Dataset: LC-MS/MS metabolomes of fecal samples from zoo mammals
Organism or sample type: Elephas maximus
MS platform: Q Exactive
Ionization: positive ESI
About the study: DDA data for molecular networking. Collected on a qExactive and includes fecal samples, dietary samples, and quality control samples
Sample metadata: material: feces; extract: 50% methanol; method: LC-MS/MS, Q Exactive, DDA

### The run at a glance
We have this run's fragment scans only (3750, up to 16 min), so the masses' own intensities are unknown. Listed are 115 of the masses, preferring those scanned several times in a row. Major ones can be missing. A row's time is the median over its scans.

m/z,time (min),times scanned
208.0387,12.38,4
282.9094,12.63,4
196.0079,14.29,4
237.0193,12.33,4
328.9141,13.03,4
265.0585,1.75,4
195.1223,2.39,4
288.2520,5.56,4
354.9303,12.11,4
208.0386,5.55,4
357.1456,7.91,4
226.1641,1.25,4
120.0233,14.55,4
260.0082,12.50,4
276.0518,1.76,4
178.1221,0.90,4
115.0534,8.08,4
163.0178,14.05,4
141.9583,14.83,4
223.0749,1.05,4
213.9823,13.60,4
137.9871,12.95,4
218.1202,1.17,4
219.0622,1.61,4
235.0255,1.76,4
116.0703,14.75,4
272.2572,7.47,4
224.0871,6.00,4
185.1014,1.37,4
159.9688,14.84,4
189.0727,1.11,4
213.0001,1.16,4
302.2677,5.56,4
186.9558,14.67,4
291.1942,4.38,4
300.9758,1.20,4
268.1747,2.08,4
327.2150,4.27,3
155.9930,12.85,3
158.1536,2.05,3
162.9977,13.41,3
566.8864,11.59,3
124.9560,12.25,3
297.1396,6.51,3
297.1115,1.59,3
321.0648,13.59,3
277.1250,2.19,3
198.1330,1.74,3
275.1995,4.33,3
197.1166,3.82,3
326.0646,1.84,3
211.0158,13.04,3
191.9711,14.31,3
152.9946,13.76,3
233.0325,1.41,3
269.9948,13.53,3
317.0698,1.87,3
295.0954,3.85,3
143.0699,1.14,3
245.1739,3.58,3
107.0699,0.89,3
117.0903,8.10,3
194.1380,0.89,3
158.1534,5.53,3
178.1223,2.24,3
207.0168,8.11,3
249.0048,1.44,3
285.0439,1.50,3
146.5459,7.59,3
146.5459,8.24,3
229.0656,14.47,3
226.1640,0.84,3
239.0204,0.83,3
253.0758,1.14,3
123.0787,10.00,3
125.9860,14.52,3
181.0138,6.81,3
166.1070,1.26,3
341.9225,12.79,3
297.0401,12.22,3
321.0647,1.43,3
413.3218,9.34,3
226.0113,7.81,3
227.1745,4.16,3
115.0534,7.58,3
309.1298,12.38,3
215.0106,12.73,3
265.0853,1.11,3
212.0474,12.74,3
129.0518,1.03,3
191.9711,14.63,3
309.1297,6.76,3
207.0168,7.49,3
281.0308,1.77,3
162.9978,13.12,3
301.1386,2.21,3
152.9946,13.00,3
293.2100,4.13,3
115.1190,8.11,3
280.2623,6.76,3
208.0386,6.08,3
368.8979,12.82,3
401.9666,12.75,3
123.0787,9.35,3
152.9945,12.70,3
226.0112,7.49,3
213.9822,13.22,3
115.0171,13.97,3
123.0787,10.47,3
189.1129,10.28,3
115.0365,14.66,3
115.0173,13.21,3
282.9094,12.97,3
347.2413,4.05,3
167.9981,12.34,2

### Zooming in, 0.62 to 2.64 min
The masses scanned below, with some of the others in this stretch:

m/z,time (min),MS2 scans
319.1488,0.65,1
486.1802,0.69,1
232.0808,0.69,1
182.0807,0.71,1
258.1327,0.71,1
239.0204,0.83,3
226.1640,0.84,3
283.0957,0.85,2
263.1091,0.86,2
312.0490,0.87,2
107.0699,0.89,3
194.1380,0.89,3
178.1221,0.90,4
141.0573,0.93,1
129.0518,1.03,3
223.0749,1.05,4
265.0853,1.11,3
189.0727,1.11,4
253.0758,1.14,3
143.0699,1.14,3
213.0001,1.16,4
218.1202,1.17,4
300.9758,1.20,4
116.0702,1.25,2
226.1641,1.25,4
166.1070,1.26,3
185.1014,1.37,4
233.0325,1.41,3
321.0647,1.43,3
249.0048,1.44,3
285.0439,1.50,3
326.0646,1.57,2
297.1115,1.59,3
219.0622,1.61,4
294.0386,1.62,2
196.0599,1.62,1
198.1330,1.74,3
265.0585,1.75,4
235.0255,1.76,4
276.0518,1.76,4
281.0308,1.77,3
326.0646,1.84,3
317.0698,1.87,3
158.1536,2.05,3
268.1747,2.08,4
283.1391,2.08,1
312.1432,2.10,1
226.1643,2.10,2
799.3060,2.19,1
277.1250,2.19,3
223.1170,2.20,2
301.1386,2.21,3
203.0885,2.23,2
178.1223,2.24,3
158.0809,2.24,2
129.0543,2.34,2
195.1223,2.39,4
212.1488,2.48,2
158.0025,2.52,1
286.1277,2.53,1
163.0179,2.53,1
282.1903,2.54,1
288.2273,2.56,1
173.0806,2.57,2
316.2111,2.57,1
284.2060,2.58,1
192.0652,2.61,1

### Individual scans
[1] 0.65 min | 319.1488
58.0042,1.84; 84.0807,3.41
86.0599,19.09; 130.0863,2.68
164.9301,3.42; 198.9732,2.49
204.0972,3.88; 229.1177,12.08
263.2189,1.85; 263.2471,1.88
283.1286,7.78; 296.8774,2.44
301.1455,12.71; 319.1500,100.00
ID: Best ion formula, uncertain: C13H23N2O7+. Another ion of the same compound would help confirm this.
Assigned peaks:
  84.0807 C5H10N+
  86.0599 C4H8NO+
  130.0863 C6H12NO2+ loss of C7H11NO5
  229.1177 C10H17N2O4+ loss of C3H6O3
  283.1286 C13H19N2O5+ loss of 2 H2O
  319.1500 precursor

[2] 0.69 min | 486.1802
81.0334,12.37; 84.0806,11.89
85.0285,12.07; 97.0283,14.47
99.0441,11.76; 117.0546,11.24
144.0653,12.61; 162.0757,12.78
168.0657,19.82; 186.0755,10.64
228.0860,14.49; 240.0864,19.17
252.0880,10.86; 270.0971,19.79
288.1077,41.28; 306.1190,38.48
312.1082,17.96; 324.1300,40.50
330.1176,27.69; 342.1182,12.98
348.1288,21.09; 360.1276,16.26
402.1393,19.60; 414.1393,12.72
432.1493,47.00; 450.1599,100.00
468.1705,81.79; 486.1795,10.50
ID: Composition C18H32NO14+; not identified further.
Assigned peaks:
  81.0334 C5H5O+
  84.0806 C5H10N+
  85.0285 C4H5O2+
  97.0283 C5H5O2+
  99.0441 C5H7O2+
  117.0546 C5H9O3+
  144.0653 C6H10NO3+
  162.0757 C6H12NO4+
  168.0657 C8H10NO3+
  186.0755 C8H12NO4+
  228.0860 C10H14NO5+
  240.0864 C11H14NO5+
  288.1077 C12H18NO7+ loss of C6H14O7
  306.1190 C12H20NO8+ loss of C6H12O6
  342.1182 C15H20NO8+
  348.1288 C14H22NO9+ loss of C4H10O5
  402.1393 C17H24NO10+
  414.1393 C18H24NO10+
  432.1493 C18H26NO11+ loss of 3 H2O
  450.1599 C18H28NO12+ loss of 2 H2O
  468.1705 C18H30NO13+ loss of H2O
  486.1795 precursor

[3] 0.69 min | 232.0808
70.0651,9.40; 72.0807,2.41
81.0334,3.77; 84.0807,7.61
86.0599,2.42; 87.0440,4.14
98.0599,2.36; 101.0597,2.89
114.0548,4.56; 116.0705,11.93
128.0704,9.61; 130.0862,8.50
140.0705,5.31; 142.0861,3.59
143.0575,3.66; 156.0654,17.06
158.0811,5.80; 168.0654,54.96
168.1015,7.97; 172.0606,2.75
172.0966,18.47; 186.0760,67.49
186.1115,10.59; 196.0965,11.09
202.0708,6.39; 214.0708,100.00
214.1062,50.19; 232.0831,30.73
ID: C9H14NO6+; most likely C9H13NO6 as [M+H]+. No structure assigned. Class: Carboxylic acids and derivatives.
Assigned peaks:
  70.0651 C4H8N+ loss of C5H6O6
  84.0807 C5H10N+ loss of C4H4O6
  87.0440 C4H7O2+ loss of C5H7NO4
  114.0548 C5H8NO2+ loss of C4H6O4
  116.0705 C5H10NO2+ loss of C4H4O4
  128.0704 C6H10NO2+ loss of C3H4O4
  130.0862 C6H12NO2+ loss of C3H2O4
  140.0705 C7H10NO2+ loss of C2H4O4
  156.0654 C7H10NO3+ loss of C2H4O3
  158.0811 C7H12NO3+ loss of C2H2O3
  168.0654 C8H10NO3+ loss of CH2O2 + H2O
  186.0760 C8H12NO4+ loss of CH2O2
  202.0708 C8H12NO5+ loss of CH2O
  214.0708 C9H12NO5+ loss of H2O
  232.0831 precursor

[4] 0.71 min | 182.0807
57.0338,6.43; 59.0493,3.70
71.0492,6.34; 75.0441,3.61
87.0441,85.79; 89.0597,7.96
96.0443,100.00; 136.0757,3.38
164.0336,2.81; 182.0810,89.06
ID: Composition C9H12NO3+; not identified further.
Assigned peaks:
  57.0338 C3H5O+ loss of C6H7NO2
  71.0492 C4H7O+ loss of C5H5NO2
  87.0441 C4H7O2+ loss of C5H5NO
  89.0597 C4H9O2+ loss of C5H3NO
  96.0443 C5H6NO+ loss of C4H6O2
  182.0810 precursor

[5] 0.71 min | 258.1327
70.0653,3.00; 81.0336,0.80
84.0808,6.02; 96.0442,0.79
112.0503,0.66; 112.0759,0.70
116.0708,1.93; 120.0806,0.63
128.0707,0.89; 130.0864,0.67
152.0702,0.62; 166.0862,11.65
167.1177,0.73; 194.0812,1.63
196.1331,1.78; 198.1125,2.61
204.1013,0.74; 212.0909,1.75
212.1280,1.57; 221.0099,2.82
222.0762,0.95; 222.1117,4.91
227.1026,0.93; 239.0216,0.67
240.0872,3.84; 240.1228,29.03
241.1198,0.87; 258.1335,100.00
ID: C12H20NO5+; most likely C12H19NO5 as [M+H]+. No structure assigned.
Assigned peaks:
  70.0653 C4H8N+ loss of C8H12O5
  84.0808 C5H10N+ loss of C7H10O5
  116.0708 C5H10NO2+ loss of C7H10O3
  166.0862 C9H12NO2+ loss of C3H8O3
  194.0812 C10H12NO3+
  196.1331 C11H18NO2+ loss of CH2O3
  198.1125 C10H16NO3+ loss of C2H4O2
  212.0909 C10H14NO4+ loss of C2H6O
  212.1280 C11H18NO3+ loss of CH2O2
  222.1117 C12H16NO3+ loss of 2 H2O
  240.1228 C12H18NO4+ loss of H2O
  258.1335 precursor

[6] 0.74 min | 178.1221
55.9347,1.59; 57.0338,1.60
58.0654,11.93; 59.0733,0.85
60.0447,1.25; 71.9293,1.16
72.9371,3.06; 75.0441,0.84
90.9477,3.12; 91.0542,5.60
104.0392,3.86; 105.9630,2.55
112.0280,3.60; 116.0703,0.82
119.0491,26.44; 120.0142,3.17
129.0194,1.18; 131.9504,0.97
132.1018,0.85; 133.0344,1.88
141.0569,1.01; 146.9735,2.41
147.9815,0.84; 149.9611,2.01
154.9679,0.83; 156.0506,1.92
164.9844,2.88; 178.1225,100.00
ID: C11H16NO+; most likely C11H15NO as [M+H]+. No structure assigned.
Assigned peaks:
  57.0338 C3H5O+ loss of C8H11N
  58.0654 C3H8N+ loss of C8H8O
  60.0447 C2H6NO+ loss of C9H10
  91.0542 C7H7+ loss of C4H9NO
  119.0491 C8H7O+ loss of C3H9N
  178.1225 precursor

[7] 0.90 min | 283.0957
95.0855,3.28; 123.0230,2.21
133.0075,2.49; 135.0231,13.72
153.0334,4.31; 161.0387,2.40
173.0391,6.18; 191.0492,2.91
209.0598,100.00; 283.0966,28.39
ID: Level 4: C17H15O4+.
Assigned peaks:
  209.0598 C14H9O2+ loss of C3H6O2
  283.0966 precursor

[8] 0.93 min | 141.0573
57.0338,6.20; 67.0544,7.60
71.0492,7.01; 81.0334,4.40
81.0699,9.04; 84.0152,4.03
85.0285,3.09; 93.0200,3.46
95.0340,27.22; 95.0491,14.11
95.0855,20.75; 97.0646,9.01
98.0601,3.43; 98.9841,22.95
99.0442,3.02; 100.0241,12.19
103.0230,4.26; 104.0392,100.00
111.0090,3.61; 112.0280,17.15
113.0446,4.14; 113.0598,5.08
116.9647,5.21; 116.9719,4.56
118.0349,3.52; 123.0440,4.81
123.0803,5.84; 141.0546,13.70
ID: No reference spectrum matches. Formula: undetermined.

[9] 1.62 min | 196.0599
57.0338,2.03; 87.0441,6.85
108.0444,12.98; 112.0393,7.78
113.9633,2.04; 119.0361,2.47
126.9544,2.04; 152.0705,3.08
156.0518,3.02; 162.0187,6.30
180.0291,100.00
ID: Best ion formula, uncertain: C9H10NO4+.
Assigned peaks:
  87.0441 C4H7O2+ loss of C5H3NO2
  108.0444 C6H6NO+ loss of C3H4O3
  112.0393 C5H6NO2+ loss of C4H4O2
  180.0291 C8H6NO4+ loss of CH4

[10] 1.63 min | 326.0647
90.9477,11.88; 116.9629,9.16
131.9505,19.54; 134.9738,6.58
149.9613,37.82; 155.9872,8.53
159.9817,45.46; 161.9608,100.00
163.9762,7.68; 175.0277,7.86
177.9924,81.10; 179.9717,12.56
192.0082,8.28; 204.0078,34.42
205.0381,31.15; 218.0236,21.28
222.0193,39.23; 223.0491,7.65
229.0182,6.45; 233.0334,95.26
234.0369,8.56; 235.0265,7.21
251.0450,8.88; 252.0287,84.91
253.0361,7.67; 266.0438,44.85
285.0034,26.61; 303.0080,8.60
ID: Reads as iron adduct ion (FeC10H22O8+). This scan alone may not settle the call.

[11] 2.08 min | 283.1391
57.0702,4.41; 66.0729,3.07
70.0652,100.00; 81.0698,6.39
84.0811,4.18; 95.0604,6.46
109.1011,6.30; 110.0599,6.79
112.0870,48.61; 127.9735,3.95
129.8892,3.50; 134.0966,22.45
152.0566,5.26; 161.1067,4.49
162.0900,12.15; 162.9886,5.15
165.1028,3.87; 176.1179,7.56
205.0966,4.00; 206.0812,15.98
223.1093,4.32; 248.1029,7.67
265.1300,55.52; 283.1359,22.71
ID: C12H19N4O4+; most likely C12H18N4O4 as [M+H]+. No structure assigned. Class: Carboxylic acids and derivatives.
Ranked candidates for C12H18N4O4 [M+H]+:
  N=C(N)NCCCC(C(=O)O)n1c(C=O)ccc1CO (in silico) (0.13)
  NC(N)=NCCCC(N=Cc1ccc(CO)o1)C(=O)O (0.09)
  not listed (0.78)
Assigned peaks:
  57.0702 C4H9+
  70.0652 C4H8N+
  81.0698 C6H9+
  84.0811 C5H10N+ loss of C7H9N3O4
  95.0604 C5H7N2+ loss of C7H12N2O4
  109.1011 C8H13+ loss of C4H6N4O4
  110.0599 C6H8NO+ loss of C6H11N3O3
  112.0870 C5H10N3+ loss of C7H9NO4
  134.0966 C9H12N+ loss of C3H7N3O4
  161.1067 C10H13N2+ loss of C2H6N2O4
  162.0900 C8H10N4+•
  176.1179 C10H14N3+ loss of C2H5NO4
  206.0812 C11H12NO3+ loss of CH7N3O
  248.1029 C12H14N3O3+ loss of H2O + NH3
  265.1300 C12H17N4O3+ loss of H2O

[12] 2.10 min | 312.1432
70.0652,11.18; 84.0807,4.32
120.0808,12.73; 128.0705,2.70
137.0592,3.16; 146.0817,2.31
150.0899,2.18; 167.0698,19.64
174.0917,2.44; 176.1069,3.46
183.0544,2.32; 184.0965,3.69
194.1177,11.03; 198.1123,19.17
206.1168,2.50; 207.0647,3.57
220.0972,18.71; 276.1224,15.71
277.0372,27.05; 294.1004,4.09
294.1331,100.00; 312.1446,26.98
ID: C15H22NO6+ fits the precursor's mass; [M+H]+ of C15H21NO6. Structure not assigned.
Assigned peaks:
  70.0652 C4H8N+
  84.0807 C5H10N+
  120.0808 C8H10N+ loss of C7H12O6
  167.0698 C9H11O3+ loss of C6H11NO3
  194.1177 C11H16NO2+ loss of C4H6O4
  198.1123 C10H16NO3+ loss of C5H6O3
  220.0972 C12H14NO3+ loss of C3H8O3
  276.1224 C15H18NO4+ loss of 2 H2O
  294.1331 C15H20NO5+ loss of H2O
  312.1446 precursor

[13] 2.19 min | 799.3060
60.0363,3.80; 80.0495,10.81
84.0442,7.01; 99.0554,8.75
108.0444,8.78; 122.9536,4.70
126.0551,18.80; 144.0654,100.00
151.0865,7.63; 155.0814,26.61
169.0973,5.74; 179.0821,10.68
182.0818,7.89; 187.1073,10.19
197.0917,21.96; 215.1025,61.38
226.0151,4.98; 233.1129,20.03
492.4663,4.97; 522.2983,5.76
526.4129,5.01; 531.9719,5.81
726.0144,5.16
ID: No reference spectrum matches. Formula: undetermined. Fragments with one fitting formula: 169.0973 C8H13N2O2+, 155.0814 C7H11N2O2+, 151.0865 C8H11N2O+, 144.0654 C6H10NO3+, 126.0551 C6H8NO2+, 108.0444 C6H6NO+, 99.0554 C4H7N2O+, 84.0442 C4H6NO+, 80.0495 C5H6N+.

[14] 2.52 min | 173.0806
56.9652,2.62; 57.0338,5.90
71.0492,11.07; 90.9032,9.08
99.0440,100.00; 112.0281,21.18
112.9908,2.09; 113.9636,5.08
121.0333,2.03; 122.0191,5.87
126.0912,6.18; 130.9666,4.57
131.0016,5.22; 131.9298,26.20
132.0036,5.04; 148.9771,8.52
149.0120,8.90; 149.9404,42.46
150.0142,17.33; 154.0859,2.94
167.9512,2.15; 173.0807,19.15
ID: Best ion formula, uncertain: C8H13O4+. The call may need more than this one scan.
Ranked candidates for C8H14O5 [M+H-H2O]+:
  2,3-dihydroxypropyl 5-oxopentanoate, O=CCCCC(=O)OCC(O)CO (0.14)
  not listed (0.86)
Assigned peaks:
  57.0338 C3H5O+ loss of C5H8O3
  71.0492 C4H7O+ loss of C4H6O3
  99.0440 C5H7O2+ loss of C3H6O2
  173.0807 precursor

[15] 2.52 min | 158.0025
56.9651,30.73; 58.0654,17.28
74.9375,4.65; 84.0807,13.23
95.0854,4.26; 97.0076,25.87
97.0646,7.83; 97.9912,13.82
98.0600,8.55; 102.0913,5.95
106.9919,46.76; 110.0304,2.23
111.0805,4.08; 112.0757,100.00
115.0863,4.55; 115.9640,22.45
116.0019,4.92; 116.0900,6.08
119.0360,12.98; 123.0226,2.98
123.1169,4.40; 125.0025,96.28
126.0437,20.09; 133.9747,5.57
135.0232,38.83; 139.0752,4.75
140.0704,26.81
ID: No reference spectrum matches. Formula: undetermined.

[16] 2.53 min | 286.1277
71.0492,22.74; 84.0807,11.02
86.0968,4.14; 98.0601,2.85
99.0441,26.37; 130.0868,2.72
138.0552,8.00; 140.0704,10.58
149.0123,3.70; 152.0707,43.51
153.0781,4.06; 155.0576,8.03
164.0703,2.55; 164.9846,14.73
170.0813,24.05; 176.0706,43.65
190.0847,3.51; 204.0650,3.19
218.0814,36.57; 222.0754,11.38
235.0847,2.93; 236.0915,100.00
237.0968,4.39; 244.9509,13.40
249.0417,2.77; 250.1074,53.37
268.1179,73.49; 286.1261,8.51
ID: C13H20NO6+; most likely C13H19NO6 as [M+H]+. No structure assigned.
Ranked candidates for C13H19NO6 [M+H]+:
  COC1=C(N2C(=O)CCC2CO)CC(O)(CO)CC1=O (0.10)
  not listed (0.90)
Assigned peaks:
  71.0492 C4H7O+
  84.0807 C5H10N+
  86.0968 C5H12N+
  99.0441 C5H7O2+ loss of C8H13NO4
  138.0552 C7H8NO2+ loss of C6H12O4
  140.0704 C7H10NO2+ loss of C6H10O4
  152.0707 C8H10NO2+ loss of C5H10O4
  170.0813 C8H12NO3+ loss of C5H8O3
  176.0706 C10H10NO2+
  218.0814 C12H12NO3+
  222.0754 C11H12NO4+
  236.0915 C12H14NO4+
  250.1074 C13H16NO4+ loss of 2 H2O
  268.1179 C13H18NO5+ loss of H2O
  286.1261 precursor

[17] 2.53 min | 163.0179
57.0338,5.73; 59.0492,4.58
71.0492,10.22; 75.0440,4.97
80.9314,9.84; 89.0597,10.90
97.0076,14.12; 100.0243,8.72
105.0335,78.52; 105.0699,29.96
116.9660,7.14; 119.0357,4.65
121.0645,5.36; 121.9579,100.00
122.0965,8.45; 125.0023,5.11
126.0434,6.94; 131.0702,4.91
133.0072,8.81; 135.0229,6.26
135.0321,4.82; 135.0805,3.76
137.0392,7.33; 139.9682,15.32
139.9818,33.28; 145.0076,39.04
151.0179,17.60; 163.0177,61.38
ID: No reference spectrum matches. Formula: undetermined. Mass differences fit H2O to 145.0076. Fragments with one fitting formula: 71.0492 C4H7O+, 57.0338 C3H5O+.

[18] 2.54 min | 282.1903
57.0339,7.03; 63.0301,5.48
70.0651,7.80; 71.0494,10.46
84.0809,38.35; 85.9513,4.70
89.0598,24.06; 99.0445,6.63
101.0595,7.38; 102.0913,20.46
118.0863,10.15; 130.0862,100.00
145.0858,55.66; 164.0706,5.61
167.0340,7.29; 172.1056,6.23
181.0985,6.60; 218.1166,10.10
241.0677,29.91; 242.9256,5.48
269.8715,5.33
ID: Best ion formula, uncertain: C12H28NO6+. This scan alone may not settle the call.
Assigned peaks:
  57.0339 C3H5O+
  71.0494 C4H7O+
  89.0598 C4H9O2+ loss of C8H19NO4
  99.0445 C5H7O2+
  101.0595 C5H9O2+
  145.0858 C7H13O3+

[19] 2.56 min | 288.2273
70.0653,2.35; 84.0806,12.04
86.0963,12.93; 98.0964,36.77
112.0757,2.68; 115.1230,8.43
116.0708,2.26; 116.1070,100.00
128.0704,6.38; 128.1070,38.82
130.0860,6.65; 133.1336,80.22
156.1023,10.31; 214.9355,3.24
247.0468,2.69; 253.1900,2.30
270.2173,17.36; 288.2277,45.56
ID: C14H30N3O3+; most likely C14H29N3O3 as [M+H]+. No structure assigned. Class: Carboxylic acids and derivatives.
Assigned peaks:
  84.0806 C5H10N+
  86.0963 C5H12N+
  98.0964 C6H12N+ loss of C8H18N2O3
  115.1230 C6H15N2+ loss of C8H15NO3
  116.1070 C6H14NO+ loss of C8H16N2O2
  128.0704 C6H10NO2+ loss of C8H20N2O
  128.1070 C7H14NO+ loss of C7H16N2O2
  130.0860 C6H12NO2+ loss of C8H18N2O
  133.1336 C6H17N2O+ loss of C8H13NO2
  156.1023 C8H14NO2+ loss of C6H16N2O
  270.2173 C14H28N3O2+ loss of H2O
  288.2277 precursor

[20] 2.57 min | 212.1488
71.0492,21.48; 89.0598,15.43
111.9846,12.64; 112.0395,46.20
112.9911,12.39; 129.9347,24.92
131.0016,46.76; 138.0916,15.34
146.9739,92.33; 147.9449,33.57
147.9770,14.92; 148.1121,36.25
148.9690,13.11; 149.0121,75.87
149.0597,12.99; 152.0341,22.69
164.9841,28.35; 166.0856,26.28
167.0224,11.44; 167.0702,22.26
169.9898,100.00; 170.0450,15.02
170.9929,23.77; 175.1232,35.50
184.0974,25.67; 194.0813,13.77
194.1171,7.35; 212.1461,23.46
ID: Best ion formula, uncertain: C8H22NO5+. Another ion of the same compound would help confirm this. Much of the strong signal is not assigned to this ion.

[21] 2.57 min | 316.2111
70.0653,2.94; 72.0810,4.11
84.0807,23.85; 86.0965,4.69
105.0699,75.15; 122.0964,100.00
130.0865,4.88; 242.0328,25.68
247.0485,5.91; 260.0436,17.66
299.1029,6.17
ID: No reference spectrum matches. Candidate ion formulas, none certain: C16H30NO5+, score 0.75. If right, neutral C16H29NO5, [M+H]+. Under C16H30NO5+: assigned ions: 130.0865 C6H12NO2+, 122.0964 C8H12N+, 105.0699 C8H9+, 86.0965 C5H12N+, 84.0807 C5H10N+, 72.0810 C4H10N+.

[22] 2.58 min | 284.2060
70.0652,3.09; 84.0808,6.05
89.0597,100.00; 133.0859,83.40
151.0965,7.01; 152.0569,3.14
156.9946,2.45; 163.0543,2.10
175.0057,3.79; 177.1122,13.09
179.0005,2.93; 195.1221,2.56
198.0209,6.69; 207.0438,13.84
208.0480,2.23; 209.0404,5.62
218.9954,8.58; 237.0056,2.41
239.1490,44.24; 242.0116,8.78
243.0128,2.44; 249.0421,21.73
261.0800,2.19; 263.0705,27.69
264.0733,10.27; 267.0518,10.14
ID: C12H30NO6+; most likely C12H26O6 as [M+NH4]+. No structure assigned. Class: Organooxygen compounds. This scan alone may not settle the call.
Ranked candidates for C12H26O6 [M+NH4]+:
  3,6,9,12,15-Pentaoxaheptadecan-1-ol, CCOCCOCCOCCOCCOCCO (0.49)
  not listed (0.51)
Assigned peaks:
  89.0597 C4H9O2+
  133.0859 C6H13O3+
  151.0965 C6H15O4+ loss of C6H15NO2
  239.1490 C10H23O6+ loss of C2H7N

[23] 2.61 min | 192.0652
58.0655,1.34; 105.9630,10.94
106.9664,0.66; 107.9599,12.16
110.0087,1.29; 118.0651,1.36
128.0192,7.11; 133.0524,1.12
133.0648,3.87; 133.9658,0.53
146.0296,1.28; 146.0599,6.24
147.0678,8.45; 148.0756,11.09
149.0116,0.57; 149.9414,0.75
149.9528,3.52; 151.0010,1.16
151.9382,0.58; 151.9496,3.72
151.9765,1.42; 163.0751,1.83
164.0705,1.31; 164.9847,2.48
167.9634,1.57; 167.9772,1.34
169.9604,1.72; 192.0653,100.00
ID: Best ion formula, uncertain: C10H10NO3+. Possibly formed in the source.

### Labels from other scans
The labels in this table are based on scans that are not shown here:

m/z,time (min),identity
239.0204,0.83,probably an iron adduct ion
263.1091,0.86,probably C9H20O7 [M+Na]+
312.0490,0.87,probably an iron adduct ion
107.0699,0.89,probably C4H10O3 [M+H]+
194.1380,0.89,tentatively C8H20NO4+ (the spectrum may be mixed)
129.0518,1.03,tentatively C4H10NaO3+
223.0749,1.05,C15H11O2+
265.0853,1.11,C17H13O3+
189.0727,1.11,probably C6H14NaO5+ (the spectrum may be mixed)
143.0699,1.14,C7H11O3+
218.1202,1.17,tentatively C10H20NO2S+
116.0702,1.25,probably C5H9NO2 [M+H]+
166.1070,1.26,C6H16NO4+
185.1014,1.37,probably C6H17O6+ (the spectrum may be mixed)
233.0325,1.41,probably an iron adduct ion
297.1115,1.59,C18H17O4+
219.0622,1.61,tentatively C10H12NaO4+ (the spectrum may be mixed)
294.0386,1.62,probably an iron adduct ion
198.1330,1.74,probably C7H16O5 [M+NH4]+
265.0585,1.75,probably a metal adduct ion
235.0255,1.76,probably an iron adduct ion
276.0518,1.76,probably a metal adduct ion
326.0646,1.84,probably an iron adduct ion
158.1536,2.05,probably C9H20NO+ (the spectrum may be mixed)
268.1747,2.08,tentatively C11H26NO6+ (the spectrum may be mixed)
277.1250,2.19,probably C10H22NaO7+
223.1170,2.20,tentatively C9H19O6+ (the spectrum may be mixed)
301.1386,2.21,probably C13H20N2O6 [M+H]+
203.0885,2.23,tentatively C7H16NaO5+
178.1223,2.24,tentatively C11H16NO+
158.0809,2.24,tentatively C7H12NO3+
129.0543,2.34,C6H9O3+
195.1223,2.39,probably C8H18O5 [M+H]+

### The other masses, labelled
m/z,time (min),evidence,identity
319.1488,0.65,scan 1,tentatively C13H23N2O7+
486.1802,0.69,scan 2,C18H32NO14+
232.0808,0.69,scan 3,probably C9H13NO6 [M+H]+
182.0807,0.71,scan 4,C9H12NO3+
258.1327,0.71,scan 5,probably C12H19NO5 [M+H]+
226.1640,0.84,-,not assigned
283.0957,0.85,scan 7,C17H15O4+
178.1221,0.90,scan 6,probably C11H15NO [M+H]+
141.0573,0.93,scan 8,not assigned
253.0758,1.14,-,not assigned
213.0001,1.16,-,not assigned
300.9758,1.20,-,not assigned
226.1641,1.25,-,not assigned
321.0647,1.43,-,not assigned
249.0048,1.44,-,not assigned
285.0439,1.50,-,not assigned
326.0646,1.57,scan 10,probably an iron adduct ion
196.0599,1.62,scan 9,tentatively C9H10NO4+
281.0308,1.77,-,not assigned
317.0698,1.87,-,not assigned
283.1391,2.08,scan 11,probably C12H18N4O4 [M+H]+
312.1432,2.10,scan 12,probably C15H21NO6 [M+H]+
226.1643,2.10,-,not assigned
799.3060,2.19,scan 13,not assigned
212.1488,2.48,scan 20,tentatively C8H22NO5+ (the spectrum may be mixed)
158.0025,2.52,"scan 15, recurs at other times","not assigned (perhaps background, or a peak's tail)"
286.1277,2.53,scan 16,probably C13H19NO6 [M+H]+
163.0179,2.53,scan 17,not assigned
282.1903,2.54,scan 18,tentatively C12H28NO6+
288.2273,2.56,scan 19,probably C14H29N3O3 [M+H]+
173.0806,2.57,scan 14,tentatively C8H13O4+
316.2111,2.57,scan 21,not assigned
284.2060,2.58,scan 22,probably C12H26O6 [M+NH4]+
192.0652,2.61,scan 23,tentatively C10H10NO3+